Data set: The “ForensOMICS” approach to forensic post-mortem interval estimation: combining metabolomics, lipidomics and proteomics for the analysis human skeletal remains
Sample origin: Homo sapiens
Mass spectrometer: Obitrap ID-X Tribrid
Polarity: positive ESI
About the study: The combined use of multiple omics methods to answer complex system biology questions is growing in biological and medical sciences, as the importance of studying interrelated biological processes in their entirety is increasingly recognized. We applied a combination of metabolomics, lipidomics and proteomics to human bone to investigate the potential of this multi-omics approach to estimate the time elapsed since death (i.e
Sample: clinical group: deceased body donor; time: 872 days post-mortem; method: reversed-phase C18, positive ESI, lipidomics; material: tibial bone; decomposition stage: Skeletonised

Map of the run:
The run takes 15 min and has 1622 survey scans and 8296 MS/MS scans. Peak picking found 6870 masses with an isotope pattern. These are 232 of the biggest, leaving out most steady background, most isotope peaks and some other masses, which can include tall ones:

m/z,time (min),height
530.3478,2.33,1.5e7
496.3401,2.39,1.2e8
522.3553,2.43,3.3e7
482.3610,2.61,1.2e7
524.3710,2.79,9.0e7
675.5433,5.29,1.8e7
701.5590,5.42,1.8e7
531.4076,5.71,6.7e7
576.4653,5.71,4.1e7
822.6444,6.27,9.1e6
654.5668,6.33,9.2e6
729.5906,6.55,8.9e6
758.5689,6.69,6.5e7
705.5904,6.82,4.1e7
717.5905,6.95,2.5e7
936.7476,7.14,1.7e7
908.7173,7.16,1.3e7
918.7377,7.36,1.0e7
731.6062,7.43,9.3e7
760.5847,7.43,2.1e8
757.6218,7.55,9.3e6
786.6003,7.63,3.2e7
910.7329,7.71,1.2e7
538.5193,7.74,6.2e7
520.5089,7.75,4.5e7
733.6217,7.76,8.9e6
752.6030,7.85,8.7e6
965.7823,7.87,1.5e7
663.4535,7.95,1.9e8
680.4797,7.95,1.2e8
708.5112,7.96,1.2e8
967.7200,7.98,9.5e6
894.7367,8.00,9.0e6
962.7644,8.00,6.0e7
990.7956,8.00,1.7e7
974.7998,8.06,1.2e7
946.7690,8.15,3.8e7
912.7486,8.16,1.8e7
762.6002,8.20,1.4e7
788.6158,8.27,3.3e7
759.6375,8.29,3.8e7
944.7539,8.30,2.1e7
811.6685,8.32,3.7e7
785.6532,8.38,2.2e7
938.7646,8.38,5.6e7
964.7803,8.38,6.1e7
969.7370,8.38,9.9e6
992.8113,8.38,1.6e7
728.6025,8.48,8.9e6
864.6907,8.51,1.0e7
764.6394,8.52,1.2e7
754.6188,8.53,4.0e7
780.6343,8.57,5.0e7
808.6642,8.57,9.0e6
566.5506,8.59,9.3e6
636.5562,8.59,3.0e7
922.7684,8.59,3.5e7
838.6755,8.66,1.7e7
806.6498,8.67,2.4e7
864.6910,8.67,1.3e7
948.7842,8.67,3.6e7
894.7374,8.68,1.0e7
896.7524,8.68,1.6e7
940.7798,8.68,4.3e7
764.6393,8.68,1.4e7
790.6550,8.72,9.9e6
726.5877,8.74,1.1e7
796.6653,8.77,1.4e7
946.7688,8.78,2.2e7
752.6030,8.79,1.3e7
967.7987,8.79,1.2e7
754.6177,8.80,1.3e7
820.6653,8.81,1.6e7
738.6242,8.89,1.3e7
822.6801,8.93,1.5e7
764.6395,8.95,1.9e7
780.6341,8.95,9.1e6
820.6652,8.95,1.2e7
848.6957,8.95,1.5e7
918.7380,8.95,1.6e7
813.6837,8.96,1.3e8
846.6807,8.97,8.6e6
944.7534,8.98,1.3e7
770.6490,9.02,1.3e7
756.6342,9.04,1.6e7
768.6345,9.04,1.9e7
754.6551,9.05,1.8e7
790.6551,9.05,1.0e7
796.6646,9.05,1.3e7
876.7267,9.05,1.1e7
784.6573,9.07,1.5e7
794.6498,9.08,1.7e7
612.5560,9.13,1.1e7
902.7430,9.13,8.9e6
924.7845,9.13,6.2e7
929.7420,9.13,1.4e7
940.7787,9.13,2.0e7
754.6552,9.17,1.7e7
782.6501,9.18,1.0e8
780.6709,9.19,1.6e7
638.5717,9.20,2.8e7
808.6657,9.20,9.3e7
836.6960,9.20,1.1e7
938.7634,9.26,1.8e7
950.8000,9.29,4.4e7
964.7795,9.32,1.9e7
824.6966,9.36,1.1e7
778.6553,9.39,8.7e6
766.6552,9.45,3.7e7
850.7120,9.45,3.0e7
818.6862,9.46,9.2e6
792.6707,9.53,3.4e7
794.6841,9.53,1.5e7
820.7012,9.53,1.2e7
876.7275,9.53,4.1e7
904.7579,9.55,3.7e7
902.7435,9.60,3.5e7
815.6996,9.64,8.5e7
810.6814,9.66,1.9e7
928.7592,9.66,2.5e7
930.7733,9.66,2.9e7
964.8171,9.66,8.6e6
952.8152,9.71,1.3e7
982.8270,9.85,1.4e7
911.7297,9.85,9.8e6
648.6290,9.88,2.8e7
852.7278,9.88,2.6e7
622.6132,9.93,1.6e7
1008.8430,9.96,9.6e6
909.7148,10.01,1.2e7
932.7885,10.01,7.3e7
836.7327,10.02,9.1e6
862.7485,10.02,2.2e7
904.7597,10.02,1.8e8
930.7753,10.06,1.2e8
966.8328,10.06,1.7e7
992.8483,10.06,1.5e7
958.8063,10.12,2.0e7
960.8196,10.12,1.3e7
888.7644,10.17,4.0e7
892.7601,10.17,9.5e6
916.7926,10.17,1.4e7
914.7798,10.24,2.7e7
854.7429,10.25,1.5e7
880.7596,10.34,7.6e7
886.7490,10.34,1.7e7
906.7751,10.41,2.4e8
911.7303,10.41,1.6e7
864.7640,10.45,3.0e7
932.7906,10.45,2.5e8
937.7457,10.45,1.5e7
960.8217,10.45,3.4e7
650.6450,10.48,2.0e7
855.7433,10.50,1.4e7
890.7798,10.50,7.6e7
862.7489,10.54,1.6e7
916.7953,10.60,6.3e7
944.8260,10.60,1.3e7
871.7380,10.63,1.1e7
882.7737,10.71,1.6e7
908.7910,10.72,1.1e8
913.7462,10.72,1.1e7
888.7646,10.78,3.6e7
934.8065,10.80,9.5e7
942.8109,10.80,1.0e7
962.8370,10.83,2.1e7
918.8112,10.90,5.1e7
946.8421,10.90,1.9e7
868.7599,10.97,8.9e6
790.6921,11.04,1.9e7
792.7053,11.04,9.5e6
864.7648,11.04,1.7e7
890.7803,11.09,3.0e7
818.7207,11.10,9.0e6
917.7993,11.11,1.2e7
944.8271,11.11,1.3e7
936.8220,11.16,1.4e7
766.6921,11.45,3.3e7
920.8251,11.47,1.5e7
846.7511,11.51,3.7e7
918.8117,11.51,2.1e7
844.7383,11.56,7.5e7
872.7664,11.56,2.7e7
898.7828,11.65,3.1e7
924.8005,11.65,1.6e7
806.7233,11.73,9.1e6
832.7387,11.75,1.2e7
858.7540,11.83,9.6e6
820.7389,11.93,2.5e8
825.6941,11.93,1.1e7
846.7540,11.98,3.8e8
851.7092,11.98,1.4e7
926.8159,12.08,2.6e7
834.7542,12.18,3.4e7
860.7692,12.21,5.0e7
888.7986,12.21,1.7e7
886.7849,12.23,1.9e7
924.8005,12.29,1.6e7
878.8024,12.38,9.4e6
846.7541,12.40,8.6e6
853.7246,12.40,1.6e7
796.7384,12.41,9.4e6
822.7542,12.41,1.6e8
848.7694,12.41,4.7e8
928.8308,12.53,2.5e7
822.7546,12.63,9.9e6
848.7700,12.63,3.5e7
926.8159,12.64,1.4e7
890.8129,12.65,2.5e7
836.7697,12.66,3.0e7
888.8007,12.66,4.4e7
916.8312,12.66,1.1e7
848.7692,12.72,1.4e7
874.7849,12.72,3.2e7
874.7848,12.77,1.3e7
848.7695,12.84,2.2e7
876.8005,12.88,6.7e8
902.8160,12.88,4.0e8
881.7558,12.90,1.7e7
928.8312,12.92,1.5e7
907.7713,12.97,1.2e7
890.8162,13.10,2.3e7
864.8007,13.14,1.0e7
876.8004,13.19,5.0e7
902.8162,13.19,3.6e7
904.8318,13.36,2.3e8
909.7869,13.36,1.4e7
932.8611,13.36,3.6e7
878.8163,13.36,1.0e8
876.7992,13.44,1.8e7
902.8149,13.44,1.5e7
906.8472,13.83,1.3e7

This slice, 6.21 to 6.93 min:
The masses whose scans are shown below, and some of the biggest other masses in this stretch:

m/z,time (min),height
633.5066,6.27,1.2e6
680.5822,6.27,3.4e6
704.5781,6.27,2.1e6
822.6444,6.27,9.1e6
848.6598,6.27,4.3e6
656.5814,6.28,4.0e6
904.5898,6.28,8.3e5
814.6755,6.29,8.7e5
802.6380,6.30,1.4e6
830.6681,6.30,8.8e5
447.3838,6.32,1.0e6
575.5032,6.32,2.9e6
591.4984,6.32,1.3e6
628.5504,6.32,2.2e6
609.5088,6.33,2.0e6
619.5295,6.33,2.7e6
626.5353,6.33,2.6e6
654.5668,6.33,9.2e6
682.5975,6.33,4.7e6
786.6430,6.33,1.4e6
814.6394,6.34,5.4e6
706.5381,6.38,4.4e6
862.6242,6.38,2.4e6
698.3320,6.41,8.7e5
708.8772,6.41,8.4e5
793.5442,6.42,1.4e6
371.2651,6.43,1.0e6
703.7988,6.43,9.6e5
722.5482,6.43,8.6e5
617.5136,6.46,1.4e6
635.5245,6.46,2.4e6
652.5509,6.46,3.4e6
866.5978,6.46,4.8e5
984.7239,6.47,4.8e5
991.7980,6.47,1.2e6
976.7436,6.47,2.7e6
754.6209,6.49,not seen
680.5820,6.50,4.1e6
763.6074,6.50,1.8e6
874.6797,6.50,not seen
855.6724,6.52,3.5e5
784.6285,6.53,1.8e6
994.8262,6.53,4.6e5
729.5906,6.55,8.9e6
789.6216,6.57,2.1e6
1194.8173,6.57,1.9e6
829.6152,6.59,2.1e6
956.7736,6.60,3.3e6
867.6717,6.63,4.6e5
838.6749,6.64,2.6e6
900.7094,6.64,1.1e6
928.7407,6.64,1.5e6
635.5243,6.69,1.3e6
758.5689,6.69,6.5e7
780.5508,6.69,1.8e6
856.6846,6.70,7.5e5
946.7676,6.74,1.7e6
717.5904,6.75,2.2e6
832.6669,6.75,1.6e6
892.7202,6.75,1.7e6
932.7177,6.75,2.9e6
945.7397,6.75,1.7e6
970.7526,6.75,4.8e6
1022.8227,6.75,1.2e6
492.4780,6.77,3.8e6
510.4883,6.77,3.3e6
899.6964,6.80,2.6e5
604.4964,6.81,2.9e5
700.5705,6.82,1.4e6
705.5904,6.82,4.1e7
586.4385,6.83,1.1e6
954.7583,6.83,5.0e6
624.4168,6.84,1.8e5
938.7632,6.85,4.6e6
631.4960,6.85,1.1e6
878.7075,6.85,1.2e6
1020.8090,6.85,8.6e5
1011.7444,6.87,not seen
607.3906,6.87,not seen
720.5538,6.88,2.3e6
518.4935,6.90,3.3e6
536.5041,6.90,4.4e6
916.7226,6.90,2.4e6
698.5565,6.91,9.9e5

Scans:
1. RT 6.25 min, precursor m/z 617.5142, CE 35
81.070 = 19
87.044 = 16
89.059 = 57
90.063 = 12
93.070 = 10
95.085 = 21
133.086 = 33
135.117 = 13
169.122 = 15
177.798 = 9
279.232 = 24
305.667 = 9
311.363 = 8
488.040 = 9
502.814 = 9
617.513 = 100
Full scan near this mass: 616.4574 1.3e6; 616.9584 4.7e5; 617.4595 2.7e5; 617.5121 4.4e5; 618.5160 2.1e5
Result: Ion formula probably C39H69O5+. A better scan would help confirm this. Estimated probability 0.80. The spectrum may be mixed.
Assigned peaks:
81.070: C6H9+
87.044: C4H7O2+
93.070: C7H9+
95.085: C7H11+
169.122: C10H17O2+
279.232: C18H31O2+
617.513: C39H69O5+ (precursor)

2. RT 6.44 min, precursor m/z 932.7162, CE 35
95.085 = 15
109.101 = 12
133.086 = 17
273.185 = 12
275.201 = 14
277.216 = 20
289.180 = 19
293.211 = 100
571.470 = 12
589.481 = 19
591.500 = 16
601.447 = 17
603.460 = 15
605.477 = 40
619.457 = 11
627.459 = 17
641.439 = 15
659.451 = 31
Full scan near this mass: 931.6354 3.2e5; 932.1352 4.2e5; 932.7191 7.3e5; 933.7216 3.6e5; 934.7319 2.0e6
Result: By mass alone: 109.101 C8H13+, 95.085 C7H11+.

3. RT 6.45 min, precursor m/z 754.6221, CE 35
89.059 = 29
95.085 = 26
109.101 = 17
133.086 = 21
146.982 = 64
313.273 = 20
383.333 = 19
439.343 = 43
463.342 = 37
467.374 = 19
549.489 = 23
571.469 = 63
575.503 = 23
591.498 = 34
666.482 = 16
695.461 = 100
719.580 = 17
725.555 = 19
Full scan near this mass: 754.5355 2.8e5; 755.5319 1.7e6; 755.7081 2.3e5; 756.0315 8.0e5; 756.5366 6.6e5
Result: Ion formula probably C44H84NO8+. A better scan would help confirm this. Estimated probability 0.61.
Assigned peaks:
95.085: C7H11+
109.101: C8H13+
313.273: C19H37O3+
439.343: C26H47O5+
467.374: C28H51O5+
549.489: C35H65O4+
575.503: C37H67O4+ (C7H17NO4 lost)
591.498: C37H67O5+ (C7H17NO3 lost)
719.580: C44H79O7+ (H2O + NH3 lost)

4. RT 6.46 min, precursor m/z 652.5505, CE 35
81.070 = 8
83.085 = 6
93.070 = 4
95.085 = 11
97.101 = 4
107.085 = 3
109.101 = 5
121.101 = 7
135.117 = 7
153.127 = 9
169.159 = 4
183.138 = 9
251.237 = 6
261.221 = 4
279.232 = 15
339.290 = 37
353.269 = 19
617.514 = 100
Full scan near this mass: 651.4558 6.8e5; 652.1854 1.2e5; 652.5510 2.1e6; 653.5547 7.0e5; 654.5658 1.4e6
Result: Ion formula probably C39H74NO6+.
Assigned peaks:
81.070: C6H9+
83.085: C6H11+
95.085: C7H11+
109.101: C8H13+
153.127: C10H17O+
183.138: C11H19O2+
251.237: C17H31O+
279.232: C18H31O2+
339.290: C21H39O3+
353.269: C21H37O4+
617.514: C39H69O5+ (H2O + NH3 lost)

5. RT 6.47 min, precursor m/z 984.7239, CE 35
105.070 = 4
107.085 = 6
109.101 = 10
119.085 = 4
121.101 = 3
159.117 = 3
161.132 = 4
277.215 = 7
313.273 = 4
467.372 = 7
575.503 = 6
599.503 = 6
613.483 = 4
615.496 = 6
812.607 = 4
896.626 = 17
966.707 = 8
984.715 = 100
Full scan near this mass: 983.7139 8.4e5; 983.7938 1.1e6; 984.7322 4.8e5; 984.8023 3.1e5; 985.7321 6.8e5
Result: By mass alone: 161.132 C12H17+, 159.117 C12H15+, 119.085 C9H11+, 109.101 C8H13+, 107.085 C8H11+, 105.070 C8H9+.

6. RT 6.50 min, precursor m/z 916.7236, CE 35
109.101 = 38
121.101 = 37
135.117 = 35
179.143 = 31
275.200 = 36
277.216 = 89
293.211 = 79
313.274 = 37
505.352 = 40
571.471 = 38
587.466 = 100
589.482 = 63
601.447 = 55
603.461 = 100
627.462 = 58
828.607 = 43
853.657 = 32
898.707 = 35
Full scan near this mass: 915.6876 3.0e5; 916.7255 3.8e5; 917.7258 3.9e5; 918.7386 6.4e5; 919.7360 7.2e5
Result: Ion formula probably C55H98NO9+.
Assigned peaks:
109.101: C8H13+
179.143: C12H19O+
275.200: C18H27O2+
277.216: C18H29O2+
293.211: C18H29O3+
313.274: C19H37O3+
505.352: C30H49O6+
571.471: C37H63O4+
587.466: C37H63O5+
589.482: C37H65O5+
601.447: C37H61O6+
603.461: C37H63O6+
627.462: C39H63O6+
828.607: C50H84O9+•
853.657: C53H89O8+

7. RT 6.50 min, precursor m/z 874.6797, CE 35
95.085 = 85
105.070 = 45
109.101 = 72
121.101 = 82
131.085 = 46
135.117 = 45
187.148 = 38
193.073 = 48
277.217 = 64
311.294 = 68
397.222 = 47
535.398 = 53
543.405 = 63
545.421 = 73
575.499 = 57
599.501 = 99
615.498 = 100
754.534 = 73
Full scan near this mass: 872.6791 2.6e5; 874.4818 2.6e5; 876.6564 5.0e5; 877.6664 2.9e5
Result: By mass alone: 131.085 C10H11+, 109.101 C8H13+, 105.070 C8H9+, 95.085 C7H11+.

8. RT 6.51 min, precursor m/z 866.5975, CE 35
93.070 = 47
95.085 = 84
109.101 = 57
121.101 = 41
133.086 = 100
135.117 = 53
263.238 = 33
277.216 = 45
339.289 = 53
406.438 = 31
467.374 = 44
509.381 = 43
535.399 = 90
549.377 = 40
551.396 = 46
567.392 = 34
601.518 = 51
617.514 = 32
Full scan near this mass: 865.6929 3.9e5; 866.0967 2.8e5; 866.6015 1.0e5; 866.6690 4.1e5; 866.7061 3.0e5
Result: Ion formula probably C46H85NNaO12+. Another ion of the same compound would help confirm this. Estimated probability 0.55. The spectrum may be mixed.
Assigned peaks:
93.070: C7H9+
95.085: C7H11+
109.101: C8H13+
263.238: C18H31O+
277.216: C18H29O2+
339.289: C21H39O3+
406.438: C28H56N+
535.399: C32H55O6+
617.514: C39H69O5+

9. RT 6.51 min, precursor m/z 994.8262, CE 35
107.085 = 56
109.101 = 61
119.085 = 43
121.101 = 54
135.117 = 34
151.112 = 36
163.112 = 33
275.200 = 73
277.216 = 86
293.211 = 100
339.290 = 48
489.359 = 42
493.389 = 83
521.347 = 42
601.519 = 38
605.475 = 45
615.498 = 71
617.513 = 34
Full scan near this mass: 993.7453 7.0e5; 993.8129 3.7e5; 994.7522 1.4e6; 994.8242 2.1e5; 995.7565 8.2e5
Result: By mass alone: 163.112 C11H15O+, 151.112 C10H15O+, 119.085 C9H11+, 109.101 C8H13+, 107.085 C8H11+. The spectrum may be mixed.

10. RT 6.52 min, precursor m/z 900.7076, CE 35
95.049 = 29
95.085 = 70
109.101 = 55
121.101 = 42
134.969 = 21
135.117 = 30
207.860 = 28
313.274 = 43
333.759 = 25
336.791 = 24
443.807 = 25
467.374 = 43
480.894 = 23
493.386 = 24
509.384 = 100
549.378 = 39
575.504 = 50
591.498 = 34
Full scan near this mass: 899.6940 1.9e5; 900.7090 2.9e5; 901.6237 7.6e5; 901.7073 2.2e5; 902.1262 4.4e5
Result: Ion formula probably C58H94NO6+. Estimated probability 0.80.
Assigned peaks:
95.049: C6H7O+
95.085: C7H11+
109.101: C8H13+
313.274: C19H37O3+
467.374: C28H51O5+
493.386: C30H53O5+
509.384: C30H53O6+
549.378: C35H51NO4+•
575.504: C37H67O4+
591.498: C37H67O5+

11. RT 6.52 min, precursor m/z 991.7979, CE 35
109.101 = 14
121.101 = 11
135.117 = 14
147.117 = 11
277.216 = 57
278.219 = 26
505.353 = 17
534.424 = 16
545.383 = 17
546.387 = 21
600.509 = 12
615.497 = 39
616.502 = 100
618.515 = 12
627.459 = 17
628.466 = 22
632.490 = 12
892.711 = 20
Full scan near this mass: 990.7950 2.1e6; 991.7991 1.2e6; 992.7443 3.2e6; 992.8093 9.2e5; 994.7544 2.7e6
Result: By mass alone: 147.117 C11H15+, 109.101 C8H13+.

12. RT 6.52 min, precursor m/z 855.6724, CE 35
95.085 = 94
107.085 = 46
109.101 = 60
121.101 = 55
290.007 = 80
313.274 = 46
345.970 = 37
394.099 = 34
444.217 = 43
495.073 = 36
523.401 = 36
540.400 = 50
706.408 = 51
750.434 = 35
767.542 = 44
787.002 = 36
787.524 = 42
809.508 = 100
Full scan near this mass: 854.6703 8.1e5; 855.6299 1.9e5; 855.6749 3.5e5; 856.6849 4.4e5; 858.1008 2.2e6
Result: By mass alone: 109.101 C8H13+, 107.085 C8H11+, 95.085 C7H11+.

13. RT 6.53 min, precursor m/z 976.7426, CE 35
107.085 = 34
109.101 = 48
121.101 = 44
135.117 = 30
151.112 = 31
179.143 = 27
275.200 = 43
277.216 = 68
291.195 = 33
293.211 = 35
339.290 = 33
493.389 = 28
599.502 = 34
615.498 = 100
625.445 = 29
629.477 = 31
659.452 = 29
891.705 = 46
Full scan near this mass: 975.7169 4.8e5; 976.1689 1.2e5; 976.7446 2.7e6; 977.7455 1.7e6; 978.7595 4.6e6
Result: By mass alone: 151.112 C10H15O+, 109.101 C8H13+, 107.085 C8H11+.

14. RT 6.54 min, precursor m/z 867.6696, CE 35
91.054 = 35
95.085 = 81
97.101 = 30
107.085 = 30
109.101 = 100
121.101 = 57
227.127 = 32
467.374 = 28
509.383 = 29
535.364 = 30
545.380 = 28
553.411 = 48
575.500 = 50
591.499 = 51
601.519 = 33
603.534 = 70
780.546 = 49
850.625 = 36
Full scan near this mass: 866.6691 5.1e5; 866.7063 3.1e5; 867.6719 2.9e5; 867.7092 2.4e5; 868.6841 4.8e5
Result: By mass alone: 109.101 C8H13+, 107.085 C8H11+, 97.101 C7H13+, 95.085 C7H11+, 91.054 C7H7+. Often a marker: 91.054 (benzyl or tropylium); isomers are possible. The spectrum may be mixed.

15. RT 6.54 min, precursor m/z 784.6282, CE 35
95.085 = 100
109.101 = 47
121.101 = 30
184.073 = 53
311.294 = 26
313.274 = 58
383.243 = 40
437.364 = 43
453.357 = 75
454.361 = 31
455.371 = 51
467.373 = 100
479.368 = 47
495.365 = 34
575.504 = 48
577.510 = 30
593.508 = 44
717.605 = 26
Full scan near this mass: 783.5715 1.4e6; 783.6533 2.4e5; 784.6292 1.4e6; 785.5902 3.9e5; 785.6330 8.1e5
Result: By mass alone: 109.101 C8H13+, 95.085 C7H11+.

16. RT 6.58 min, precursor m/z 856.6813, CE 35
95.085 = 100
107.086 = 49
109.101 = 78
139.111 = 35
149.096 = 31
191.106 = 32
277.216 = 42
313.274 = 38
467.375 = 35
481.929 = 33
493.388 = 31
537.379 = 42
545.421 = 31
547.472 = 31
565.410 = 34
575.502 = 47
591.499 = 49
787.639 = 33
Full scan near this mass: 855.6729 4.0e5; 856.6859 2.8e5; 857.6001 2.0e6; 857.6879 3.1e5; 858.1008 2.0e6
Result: By mass alone: 149.096 C10H13O+, 139.111 C9H15O+, 109.101 C8H13+, 107.086 C8H11+, 95.085 C7H11+.

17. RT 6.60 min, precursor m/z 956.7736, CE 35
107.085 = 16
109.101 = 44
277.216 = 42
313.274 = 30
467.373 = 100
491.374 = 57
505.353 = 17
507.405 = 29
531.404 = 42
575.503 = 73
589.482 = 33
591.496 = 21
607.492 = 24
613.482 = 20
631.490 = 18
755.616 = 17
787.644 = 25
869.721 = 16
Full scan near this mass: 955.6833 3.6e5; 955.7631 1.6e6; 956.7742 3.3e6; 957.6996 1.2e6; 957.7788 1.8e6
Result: By mass alone: 109.101 C8H13+, 107.085 C8H11+.

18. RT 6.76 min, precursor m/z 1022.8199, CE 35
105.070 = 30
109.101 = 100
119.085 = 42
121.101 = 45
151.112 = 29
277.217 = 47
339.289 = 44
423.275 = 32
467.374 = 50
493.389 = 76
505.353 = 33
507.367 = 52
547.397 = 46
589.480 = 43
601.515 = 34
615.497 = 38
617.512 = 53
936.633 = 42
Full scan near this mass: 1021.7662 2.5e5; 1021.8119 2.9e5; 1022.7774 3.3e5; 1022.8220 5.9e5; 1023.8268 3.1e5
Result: By mass alone: 151.112 C10H15O+, 119.085 C9H11+, 109.101 C8H13+, 105.070 C8H9+.

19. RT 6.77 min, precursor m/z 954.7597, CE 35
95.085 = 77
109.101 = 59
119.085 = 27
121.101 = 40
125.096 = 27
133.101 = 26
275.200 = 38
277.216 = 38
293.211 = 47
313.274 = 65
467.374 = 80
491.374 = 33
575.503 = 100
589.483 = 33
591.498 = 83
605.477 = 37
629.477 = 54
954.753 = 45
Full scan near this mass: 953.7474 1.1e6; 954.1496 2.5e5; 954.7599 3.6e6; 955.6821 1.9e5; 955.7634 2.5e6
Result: By mass alone: 125.096 C8H13O+, 119.085 C9H11+, 109.101 C8H13+, 95.085 C7H11+.

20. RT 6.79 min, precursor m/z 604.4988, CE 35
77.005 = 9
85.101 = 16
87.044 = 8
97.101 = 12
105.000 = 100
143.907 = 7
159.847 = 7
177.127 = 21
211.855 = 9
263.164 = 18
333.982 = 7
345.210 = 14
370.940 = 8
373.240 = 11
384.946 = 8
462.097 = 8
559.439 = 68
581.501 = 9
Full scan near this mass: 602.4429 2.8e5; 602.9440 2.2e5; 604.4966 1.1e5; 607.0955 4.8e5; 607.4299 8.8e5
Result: Ion formula probably C34H70NO5S+. Estimated probability 0.67.
Assigned peaks:
77.005: C2H5OS+
85.101: C6H13+
87.044: C4H7O2+
97.101: C7H13+
105.000: C3H5O2S+
177.127: C12H17O+
263.164: C16H23O3+
559.439: C32H63O5S+ (C2H7N lost)
Chance of each structure for C34H66O5S [M+NH4]+:
CCCCCCCCCCCCCCOC(=O)CCS(=O)CCC(=O)OCCCCCCCCCCCCCC (in silico) 0.18
other 0.82

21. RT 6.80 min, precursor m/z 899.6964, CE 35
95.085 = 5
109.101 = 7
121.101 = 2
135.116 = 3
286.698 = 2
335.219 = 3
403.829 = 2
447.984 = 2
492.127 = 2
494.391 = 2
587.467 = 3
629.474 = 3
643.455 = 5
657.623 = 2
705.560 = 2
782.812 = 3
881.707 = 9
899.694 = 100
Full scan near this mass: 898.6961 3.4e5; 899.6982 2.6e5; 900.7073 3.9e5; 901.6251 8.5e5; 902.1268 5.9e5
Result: By mass alone: 109.101 C8H13+, 95.085 C7H11+.

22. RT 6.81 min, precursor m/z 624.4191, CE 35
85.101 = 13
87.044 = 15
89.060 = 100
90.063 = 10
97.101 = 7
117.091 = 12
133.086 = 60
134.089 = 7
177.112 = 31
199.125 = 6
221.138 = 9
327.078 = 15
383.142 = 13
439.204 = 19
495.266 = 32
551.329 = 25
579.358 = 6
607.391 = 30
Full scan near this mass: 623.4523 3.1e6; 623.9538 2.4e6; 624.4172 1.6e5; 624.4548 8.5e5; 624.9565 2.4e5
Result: Mass differences fit NH3 to 607.391. By mass alone: 117.091 C6H13O2+, 97.101 C7H13+, 89.060 C4H9O2+, 87.044 C4H7O2+, 85.101 C6H13+. Often a marker: 89.060 (polyethylene glycol unit); isomers are possible. The spectrum may be mixed.

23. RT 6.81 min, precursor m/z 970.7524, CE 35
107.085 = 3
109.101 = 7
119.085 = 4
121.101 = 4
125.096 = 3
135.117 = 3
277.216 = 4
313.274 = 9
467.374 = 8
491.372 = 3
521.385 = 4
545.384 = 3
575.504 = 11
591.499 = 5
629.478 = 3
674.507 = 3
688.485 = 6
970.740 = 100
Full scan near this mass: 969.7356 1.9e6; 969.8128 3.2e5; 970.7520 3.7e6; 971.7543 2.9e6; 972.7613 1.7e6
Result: By mass alone: 125.096 C8H13O+, 119.085 C9H11+, 109.101 C8H13+, 107.085 C8H11+.

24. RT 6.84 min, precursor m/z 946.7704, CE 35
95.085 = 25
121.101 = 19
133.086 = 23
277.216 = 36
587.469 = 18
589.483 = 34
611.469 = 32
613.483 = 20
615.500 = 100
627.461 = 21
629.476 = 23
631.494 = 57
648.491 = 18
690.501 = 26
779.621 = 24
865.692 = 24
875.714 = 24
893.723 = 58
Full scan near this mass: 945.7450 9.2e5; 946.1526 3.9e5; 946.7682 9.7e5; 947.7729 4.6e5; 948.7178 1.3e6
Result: By mass alone: 95.085 C7H11+.

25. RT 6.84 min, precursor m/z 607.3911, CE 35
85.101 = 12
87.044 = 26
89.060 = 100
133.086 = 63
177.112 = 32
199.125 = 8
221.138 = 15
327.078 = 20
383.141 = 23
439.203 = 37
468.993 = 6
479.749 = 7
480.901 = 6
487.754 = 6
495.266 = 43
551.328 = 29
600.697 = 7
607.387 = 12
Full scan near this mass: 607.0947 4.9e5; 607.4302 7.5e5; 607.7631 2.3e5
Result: Ion formula probably C38H56O4P+.

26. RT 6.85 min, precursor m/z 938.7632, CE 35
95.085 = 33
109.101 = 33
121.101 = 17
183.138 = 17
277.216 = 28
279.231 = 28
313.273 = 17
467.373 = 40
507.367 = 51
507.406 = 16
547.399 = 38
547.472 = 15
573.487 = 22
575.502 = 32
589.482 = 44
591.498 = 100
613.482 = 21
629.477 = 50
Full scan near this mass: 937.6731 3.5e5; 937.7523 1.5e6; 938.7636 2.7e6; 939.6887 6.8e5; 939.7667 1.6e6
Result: By mass alone: 109.101 C8H13+, 95.085 C7H11+.

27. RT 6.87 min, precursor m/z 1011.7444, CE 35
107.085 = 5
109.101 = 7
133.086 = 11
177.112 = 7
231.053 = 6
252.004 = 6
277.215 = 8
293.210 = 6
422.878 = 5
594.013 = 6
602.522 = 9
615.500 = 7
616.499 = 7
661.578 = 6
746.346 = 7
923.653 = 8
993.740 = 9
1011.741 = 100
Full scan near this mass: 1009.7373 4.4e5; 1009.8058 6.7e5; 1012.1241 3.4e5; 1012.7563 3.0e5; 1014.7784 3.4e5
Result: Ion formula probably C56H103N2O13+. Estimated probability 0.61.
Assigned peaks:
107.085: C8H11+
109.101: C8H13+
277.215: C18H29O2+
293.210: C18H29O3+
615.500: C39H67O5+
661.578: C42H77O5+
923.653: C51H91N2O12+ (C5H12O lost)
1011.741: C56H103N2O13+ (precursor)

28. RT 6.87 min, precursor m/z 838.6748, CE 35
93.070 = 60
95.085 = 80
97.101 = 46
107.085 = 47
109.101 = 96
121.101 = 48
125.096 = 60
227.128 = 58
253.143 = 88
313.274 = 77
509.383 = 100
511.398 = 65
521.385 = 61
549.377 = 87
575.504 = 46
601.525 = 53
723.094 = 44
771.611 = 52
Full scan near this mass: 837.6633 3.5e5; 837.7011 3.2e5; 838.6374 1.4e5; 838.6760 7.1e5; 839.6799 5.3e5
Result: By mass alone: 125.096 C8H13O+, 109.101 C8H13+, 107.085 C8H11+, 97.101 C7H13+, 95.085 C7H11+, 93.070 C7H9+.

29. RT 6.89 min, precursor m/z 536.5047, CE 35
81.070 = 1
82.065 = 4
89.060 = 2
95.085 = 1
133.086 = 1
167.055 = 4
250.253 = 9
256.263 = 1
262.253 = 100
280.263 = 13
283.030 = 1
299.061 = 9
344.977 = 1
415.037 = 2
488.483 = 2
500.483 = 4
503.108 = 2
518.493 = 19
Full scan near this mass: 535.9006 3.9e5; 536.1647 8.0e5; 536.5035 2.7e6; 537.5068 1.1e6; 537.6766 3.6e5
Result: A weak lead: Cer 34:2;O2, C34H65NO3, [M+H]+. Estimated probability 0.52.
Assigned peaks:
250.253: C17H32N+
262.253: C18H32N+
280.263: C18H34NO+
518.493: C34H64NO2+ (H2O lost)

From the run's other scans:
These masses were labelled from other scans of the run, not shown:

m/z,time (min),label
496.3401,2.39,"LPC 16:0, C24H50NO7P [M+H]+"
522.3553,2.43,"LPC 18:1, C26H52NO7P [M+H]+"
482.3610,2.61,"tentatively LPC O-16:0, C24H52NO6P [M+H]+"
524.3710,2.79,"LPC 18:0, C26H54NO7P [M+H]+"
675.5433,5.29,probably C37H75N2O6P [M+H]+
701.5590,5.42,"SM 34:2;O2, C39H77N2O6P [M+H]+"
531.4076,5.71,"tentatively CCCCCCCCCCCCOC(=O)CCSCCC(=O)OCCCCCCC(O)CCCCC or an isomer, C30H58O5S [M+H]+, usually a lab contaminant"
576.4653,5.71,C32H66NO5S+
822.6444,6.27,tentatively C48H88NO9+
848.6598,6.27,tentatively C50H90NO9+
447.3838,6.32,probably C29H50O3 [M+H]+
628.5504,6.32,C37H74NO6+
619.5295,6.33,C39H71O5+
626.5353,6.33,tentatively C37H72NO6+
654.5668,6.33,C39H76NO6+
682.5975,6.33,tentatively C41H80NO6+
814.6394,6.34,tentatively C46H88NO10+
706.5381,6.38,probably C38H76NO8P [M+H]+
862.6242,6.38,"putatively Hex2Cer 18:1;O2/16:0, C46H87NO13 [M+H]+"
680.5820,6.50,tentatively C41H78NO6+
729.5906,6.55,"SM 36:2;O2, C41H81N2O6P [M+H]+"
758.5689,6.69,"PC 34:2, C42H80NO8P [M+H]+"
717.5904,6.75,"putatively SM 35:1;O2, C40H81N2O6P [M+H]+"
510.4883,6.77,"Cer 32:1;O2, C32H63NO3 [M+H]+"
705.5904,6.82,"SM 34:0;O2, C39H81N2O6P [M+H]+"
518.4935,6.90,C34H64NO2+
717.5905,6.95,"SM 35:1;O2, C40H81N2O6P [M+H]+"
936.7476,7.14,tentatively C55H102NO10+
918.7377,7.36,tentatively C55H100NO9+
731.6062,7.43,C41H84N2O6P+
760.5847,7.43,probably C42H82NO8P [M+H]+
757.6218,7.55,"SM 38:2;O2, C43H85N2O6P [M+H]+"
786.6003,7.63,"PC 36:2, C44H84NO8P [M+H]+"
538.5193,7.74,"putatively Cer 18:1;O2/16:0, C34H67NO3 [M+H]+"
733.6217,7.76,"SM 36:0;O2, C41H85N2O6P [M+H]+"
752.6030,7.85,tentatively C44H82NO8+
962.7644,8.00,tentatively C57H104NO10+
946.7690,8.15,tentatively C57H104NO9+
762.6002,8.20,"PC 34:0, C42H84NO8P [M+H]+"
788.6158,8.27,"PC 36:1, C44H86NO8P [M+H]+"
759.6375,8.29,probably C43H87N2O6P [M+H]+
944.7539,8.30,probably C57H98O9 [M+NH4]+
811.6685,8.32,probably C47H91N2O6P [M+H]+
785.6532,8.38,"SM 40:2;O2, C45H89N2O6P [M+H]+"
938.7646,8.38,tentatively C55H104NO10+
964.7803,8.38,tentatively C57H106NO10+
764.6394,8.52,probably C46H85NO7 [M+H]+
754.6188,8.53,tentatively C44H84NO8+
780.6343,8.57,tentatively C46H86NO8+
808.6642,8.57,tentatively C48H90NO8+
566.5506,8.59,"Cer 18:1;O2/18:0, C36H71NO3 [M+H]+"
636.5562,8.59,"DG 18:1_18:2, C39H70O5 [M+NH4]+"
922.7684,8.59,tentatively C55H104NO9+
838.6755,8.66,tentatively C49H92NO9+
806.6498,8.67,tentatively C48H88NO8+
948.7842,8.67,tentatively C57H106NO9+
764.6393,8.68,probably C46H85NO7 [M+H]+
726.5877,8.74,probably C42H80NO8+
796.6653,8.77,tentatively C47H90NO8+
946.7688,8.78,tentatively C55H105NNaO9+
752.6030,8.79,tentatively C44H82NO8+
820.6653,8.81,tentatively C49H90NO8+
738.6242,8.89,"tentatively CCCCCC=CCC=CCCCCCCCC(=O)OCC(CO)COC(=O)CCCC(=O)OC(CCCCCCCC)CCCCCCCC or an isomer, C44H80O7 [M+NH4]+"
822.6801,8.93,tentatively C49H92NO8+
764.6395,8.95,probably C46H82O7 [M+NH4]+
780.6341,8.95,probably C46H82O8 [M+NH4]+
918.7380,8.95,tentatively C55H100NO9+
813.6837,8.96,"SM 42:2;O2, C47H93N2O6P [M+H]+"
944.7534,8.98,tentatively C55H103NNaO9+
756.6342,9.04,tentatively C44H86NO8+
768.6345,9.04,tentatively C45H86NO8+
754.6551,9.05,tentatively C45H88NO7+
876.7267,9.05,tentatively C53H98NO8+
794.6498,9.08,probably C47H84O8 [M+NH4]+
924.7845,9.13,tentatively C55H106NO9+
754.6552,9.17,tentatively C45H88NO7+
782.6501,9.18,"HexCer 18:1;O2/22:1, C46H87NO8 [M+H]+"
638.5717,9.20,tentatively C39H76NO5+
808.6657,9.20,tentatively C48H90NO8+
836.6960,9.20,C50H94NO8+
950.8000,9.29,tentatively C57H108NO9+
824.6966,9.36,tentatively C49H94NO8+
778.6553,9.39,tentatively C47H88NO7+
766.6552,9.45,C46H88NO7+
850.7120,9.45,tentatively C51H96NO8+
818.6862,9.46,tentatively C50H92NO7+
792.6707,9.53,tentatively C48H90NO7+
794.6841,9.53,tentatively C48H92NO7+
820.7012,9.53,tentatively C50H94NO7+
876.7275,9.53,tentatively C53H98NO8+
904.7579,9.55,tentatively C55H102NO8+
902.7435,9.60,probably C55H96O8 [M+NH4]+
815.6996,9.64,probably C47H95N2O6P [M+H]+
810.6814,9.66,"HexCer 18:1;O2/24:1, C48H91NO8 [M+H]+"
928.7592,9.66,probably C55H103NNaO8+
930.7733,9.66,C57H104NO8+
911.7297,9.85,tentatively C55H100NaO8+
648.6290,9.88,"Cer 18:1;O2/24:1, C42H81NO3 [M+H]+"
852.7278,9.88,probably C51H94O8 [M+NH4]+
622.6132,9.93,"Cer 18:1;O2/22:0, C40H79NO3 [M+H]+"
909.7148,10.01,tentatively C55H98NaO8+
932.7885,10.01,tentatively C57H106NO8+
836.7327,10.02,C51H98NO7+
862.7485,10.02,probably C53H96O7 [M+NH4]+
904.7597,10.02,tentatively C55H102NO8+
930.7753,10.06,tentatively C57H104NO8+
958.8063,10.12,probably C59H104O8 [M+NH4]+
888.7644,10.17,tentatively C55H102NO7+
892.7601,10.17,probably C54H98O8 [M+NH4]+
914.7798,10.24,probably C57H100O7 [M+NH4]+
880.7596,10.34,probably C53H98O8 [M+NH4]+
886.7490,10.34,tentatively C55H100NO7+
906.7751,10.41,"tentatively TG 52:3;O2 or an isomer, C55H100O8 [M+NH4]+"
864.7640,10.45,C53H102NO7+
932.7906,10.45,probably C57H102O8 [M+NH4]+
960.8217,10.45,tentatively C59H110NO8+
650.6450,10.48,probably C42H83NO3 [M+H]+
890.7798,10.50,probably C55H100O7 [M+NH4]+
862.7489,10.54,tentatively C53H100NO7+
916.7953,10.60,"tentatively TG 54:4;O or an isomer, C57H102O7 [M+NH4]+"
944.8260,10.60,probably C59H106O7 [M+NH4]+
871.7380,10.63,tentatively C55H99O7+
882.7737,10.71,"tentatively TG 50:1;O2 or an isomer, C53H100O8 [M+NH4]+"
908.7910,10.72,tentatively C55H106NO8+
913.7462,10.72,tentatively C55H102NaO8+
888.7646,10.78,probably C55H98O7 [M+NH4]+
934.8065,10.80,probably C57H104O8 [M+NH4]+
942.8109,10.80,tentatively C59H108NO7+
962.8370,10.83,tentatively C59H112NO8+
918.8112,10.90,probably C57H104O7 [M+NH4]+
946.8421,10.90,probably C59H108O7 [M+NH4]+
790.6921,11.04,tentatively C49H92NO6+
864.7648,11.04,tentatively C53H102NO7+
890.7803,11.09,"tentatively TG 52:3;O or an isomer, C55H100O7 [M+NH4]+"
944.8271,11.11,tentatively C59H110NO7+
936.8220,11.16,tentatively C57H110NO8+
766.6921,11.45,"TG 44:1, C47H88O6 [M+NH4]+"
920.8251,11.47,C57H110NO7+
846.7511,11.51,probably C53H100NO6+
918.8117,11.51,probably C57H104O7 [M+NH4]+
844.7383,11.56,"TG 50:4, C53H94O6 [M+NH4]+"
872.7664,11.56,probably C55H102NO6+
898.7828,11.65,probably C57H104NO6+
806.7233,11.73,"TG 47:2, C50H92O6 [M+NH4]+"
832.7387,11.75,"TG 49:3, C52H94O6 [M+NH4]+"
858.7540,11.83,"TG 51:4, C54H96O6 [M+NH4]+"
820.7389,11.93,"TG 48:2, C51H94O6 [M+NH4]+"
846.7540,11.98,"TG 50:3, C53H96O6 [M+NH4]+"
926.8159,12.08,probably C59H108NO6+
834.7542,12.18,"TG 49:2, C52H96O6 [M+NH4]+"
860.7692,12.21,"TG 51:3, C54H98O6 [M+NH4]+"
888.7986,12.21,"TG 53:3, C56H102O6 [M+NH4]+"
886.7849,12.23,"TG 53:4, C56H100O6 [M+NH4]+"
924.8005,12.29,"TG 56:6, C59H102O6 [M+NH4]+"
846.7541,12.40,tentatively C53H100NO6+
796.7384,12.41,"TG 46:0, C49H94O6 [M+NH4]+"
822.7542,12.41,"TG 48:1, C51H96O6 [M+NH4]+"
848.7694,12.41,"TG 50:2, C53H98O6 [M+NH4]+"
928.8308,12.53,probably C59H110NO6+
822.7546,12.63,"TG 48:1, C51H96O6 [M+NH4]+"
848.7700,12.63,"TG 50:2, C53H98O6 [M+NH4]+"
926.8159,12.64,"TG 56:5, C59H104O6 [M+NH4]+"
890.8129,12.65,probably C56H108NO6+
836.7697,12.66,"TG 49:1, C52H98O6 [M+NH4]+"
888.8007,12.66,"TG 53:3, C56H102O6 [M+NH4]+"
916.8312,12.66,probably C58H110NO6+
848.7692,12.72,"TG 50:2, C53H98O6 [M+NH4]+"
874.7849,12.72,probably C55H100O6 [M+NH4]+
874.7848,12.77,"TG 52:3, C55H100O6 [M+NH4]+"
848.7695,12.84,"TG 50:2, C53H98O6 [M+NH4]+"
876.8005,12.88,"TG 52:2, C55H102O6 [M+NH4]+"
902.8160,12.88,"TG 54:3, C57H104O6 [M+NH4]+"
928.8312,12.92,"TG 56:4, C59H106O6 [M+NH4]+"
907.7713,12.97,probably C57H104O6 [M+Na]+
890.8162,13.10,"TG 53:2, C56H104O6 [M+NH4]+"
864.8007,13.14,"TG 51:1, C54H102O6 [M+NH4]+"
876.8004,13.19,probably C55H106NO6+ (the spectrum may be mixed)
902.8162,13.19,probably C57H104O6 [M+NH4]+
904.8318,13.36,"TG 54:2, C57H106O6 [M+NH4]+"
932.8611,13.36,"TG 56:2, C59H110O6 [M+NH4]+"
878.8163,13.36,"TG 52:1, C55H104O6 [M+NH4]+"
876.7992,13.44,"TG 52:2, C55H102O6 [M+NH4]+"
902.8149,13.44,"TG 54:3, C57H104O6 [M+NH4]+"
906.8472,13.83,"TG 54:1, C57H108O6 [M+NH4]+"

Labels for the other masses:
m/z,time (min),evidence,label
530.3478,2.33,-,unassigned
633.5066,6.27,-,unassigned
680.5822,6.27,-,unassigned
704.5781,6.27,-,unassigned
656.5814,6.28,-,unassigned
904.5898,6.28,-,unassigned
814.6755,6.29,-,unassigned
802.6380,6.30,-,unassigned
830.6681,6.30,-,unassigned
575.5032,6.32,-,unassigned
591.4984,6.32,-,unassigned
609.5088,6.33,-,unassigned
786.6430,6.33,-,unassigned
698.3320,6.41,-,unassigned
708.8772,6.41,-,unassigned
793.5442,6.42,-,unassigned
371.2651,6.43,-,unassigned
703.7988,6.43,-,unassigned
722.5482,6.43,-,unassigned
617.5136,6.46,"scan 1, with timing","C39H69O5+, probably an in-source fragment of the molecule that gives 652.5509 (tentatively C39H74NO6+)"
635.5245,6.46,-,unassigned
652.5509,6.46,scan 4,tentatively C39H74NO6+
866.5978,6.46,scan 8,tentatively C46H85NNaO12+ (the spectrum may be mixed)
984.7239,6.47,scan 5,unassigned
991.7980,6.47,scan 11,unassigned
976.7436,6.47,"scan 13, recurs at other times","unassigned (perhaps background, or a peak's tail)"
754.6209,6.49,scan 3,"tentatively C44H84NO8+ (not in the survey scan, so doubtful)"
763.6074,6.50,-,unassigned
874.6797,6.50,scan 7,unassigned
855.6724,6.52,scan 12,unassigned
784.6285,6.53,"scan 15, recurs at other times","unassigned (perhaps background, or a peak's tail)"
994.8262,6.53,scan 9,unassigned
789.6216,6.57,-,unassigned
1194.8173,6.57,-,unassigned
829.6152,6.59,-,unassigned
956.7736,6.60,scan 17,unassigned
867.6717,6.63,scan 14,unassigned
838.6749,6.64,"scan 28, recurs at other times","unassigned (perhaps background, or a peak's tail)"
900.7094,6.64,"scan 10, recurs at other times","tentatively C58H94NO6+ (perhaps background, or a peak's tail)"
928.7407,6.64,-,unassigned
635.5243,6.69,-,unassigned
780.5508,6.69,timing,probably [M+Na]+ of the molecule that gives 758.5689 (PC 34:2)
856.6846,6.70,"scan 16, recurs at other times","unassigned (perhaps background, or a peak's tail)"
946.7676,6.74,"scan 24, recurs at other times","unassigned (perhaps background, or a peak's tail)"
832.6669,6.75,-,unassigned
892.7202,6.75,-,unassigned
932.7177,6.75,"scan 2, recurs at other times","unassigned (perhaps background, or a peak's tail)"
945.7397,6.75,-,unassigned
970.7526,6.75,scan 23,unassigned
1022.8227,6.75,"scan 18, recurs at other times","unassigned (perhaps background, or a peak's tail)"
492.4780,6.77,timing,probably [M+H-H2O]+ of the molecule that gives 510.4883 (Cer 32:1;O2)
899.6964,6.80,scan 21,unassigned
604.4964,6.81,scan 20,tentatively C34H70NO5S+
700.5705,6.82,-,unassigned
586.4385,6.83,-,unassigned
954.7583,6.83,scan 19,unassigned
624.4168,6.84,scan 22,unassigned
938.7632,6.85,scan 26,unassigned
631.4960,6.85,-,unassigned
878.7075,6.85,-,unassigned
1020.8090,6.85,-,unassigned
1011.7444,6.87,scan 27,"tentatively C56H103N2O13+ (not in the survey scan, so doubtful)"
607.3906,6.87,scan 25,"tentatively C38H56O4P+ (not in the survey scan, so doubtful)"
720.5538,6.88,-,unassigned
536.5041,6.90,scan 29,"tentatively Cer 34:2;O2, C34H65NO3 [M+H]+"
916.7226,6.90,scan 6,tentatively C55H98NO9+
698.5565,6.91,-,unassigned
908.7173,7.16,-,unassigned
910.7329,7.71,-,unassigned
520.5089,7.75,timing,probably [M+H-H2O]+ of the molecule that gives 538.5193 (putatively Cer 18:1;O2/16:0)
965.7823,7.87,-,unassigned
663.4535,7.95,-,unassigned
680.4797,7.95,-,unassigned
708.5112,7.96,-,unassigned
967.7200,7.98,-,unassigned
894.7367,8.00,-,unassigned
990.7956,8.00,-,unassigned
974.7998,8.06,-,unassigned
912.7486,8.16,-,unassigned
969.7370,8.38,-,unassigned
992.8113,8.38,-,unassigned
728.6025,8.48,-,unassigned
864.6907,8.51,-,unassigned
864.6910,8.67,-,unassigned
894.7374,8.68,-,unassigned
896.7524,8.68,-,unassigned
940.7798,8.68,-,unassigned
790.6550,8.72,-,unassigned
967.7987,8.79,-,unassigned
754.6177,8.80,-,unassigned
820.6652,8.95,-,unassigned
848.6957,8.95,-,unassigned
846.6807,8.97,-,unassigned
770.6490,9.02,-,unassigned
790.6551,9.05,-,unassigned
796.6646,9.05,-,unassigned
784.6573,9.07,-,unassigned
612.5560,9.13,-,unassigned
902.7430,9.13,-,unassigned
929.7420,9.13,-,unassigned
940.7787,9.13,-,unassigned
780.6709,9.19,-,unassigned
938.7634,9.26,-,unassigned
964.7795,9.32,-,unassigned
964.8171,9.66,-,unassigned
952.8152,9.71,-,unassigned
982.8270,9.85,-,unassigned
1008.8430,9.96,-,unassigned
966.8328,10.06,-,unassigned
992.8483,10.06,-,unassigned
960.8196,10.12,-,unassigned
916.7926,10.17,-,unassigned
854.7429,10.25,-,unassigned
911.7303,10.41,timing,probably [M+Na]+ of the molecule that gives 906.7751 (tentatively TG 52:3;O2 or an isomer)
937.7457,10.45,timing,probably [M+Na]+ of the molecule that gives 932.7906 (C57H102O8)
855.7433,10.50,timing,probably [M+H-H2O]+ of the molecule that gives 890.7798 (C55H100O7)
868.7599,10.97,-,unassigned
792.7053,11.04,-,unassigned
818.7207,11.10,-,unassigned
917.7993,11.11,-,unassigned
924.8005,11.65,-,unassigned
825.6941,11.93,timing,probably [M+Na]+ of the molecule that gives 820.7389 (TG 48:2)
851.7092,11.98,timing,probably [M+Na]+ of the molecule that gives 846.7540 (TG 50:3)
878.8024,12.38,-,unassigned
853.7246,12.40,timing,probably [M+Na]+ of the molecule that gives 848.7694 (TG 50:2)
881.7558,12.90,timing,probably [M+Na]+ of the molecule that gives 876.8005 (TG 52:2)
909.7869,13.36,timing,probably [M+Na]+ of the molecule that gives 904.8318 (TG 54:2)

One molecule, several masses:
- At 6.69 min, 2 masses probably come from one molecule, PC 34:2 (C42H80NO8P): 758.5689 [M+H]+ and 780.5508 [M+Na]+.
- At 6.77 min, 2 masses probably come from one molecule, Cer 32:1;O2 (C32H63NO3): 510.4883 [M+H]+ and 492.4780 [M+H-H2O]+.
- At 7.74 min, 2 masses probably come from one molecule, putatively Cer 18:1;O2/16:0 (C34H67NO3): 538.5193 [M+H]+ and 520.5089 [M+H-H2O]+.
- At 10.41 min, 2 masses probably come from one molecule, tentatively TG 52:3;O2 or an isomer (C55H100O8): 906.7751 [M+NH4]+ and 911.7303 [M+Na]+.
- At 10.45 min, 2 masses probably come from one molecule, C57H102O8: 932.7906 [M+NH4]+ and 937.7457 [M+Na]+.
- At 10.50 min, 2 masses probably come from one molecule, C55H100O7: 890.7798 [M+NH4]+ and 855.7433 [M+H-H2O]+.
- At 11.93 min, 2 masses probably come from one molecule, TG 48:2 (C51H94O6): 820.7389 [M+NH4]+ and 825.6941 [M+Na]+.
- At 11.98 min, 2 masses probably come from one molecule, TG 50:3 (C53H96O6): 846.7540 [M+NH4]+ and 851.7092 [M+Na]+.
- At 12.41 min, 2 masses probably come from one molecule, TG 50:2 (C53H98O6): 848.7694 [M+NH4]+ and 853.7246 [M+Na]+.
- At 12.88 min, 2 masses probably come from one molecule, TG 52:2 (C55H102O6): 876.8005 [M+NH4]+ and 881.7558 [M+Na]+.
- At 13.36 min, 2 masses probably come from one molecule, TG 54:2 (C57H106O6): 904.8318 [M+NH4]+ and 909.7869 [M+Na]+.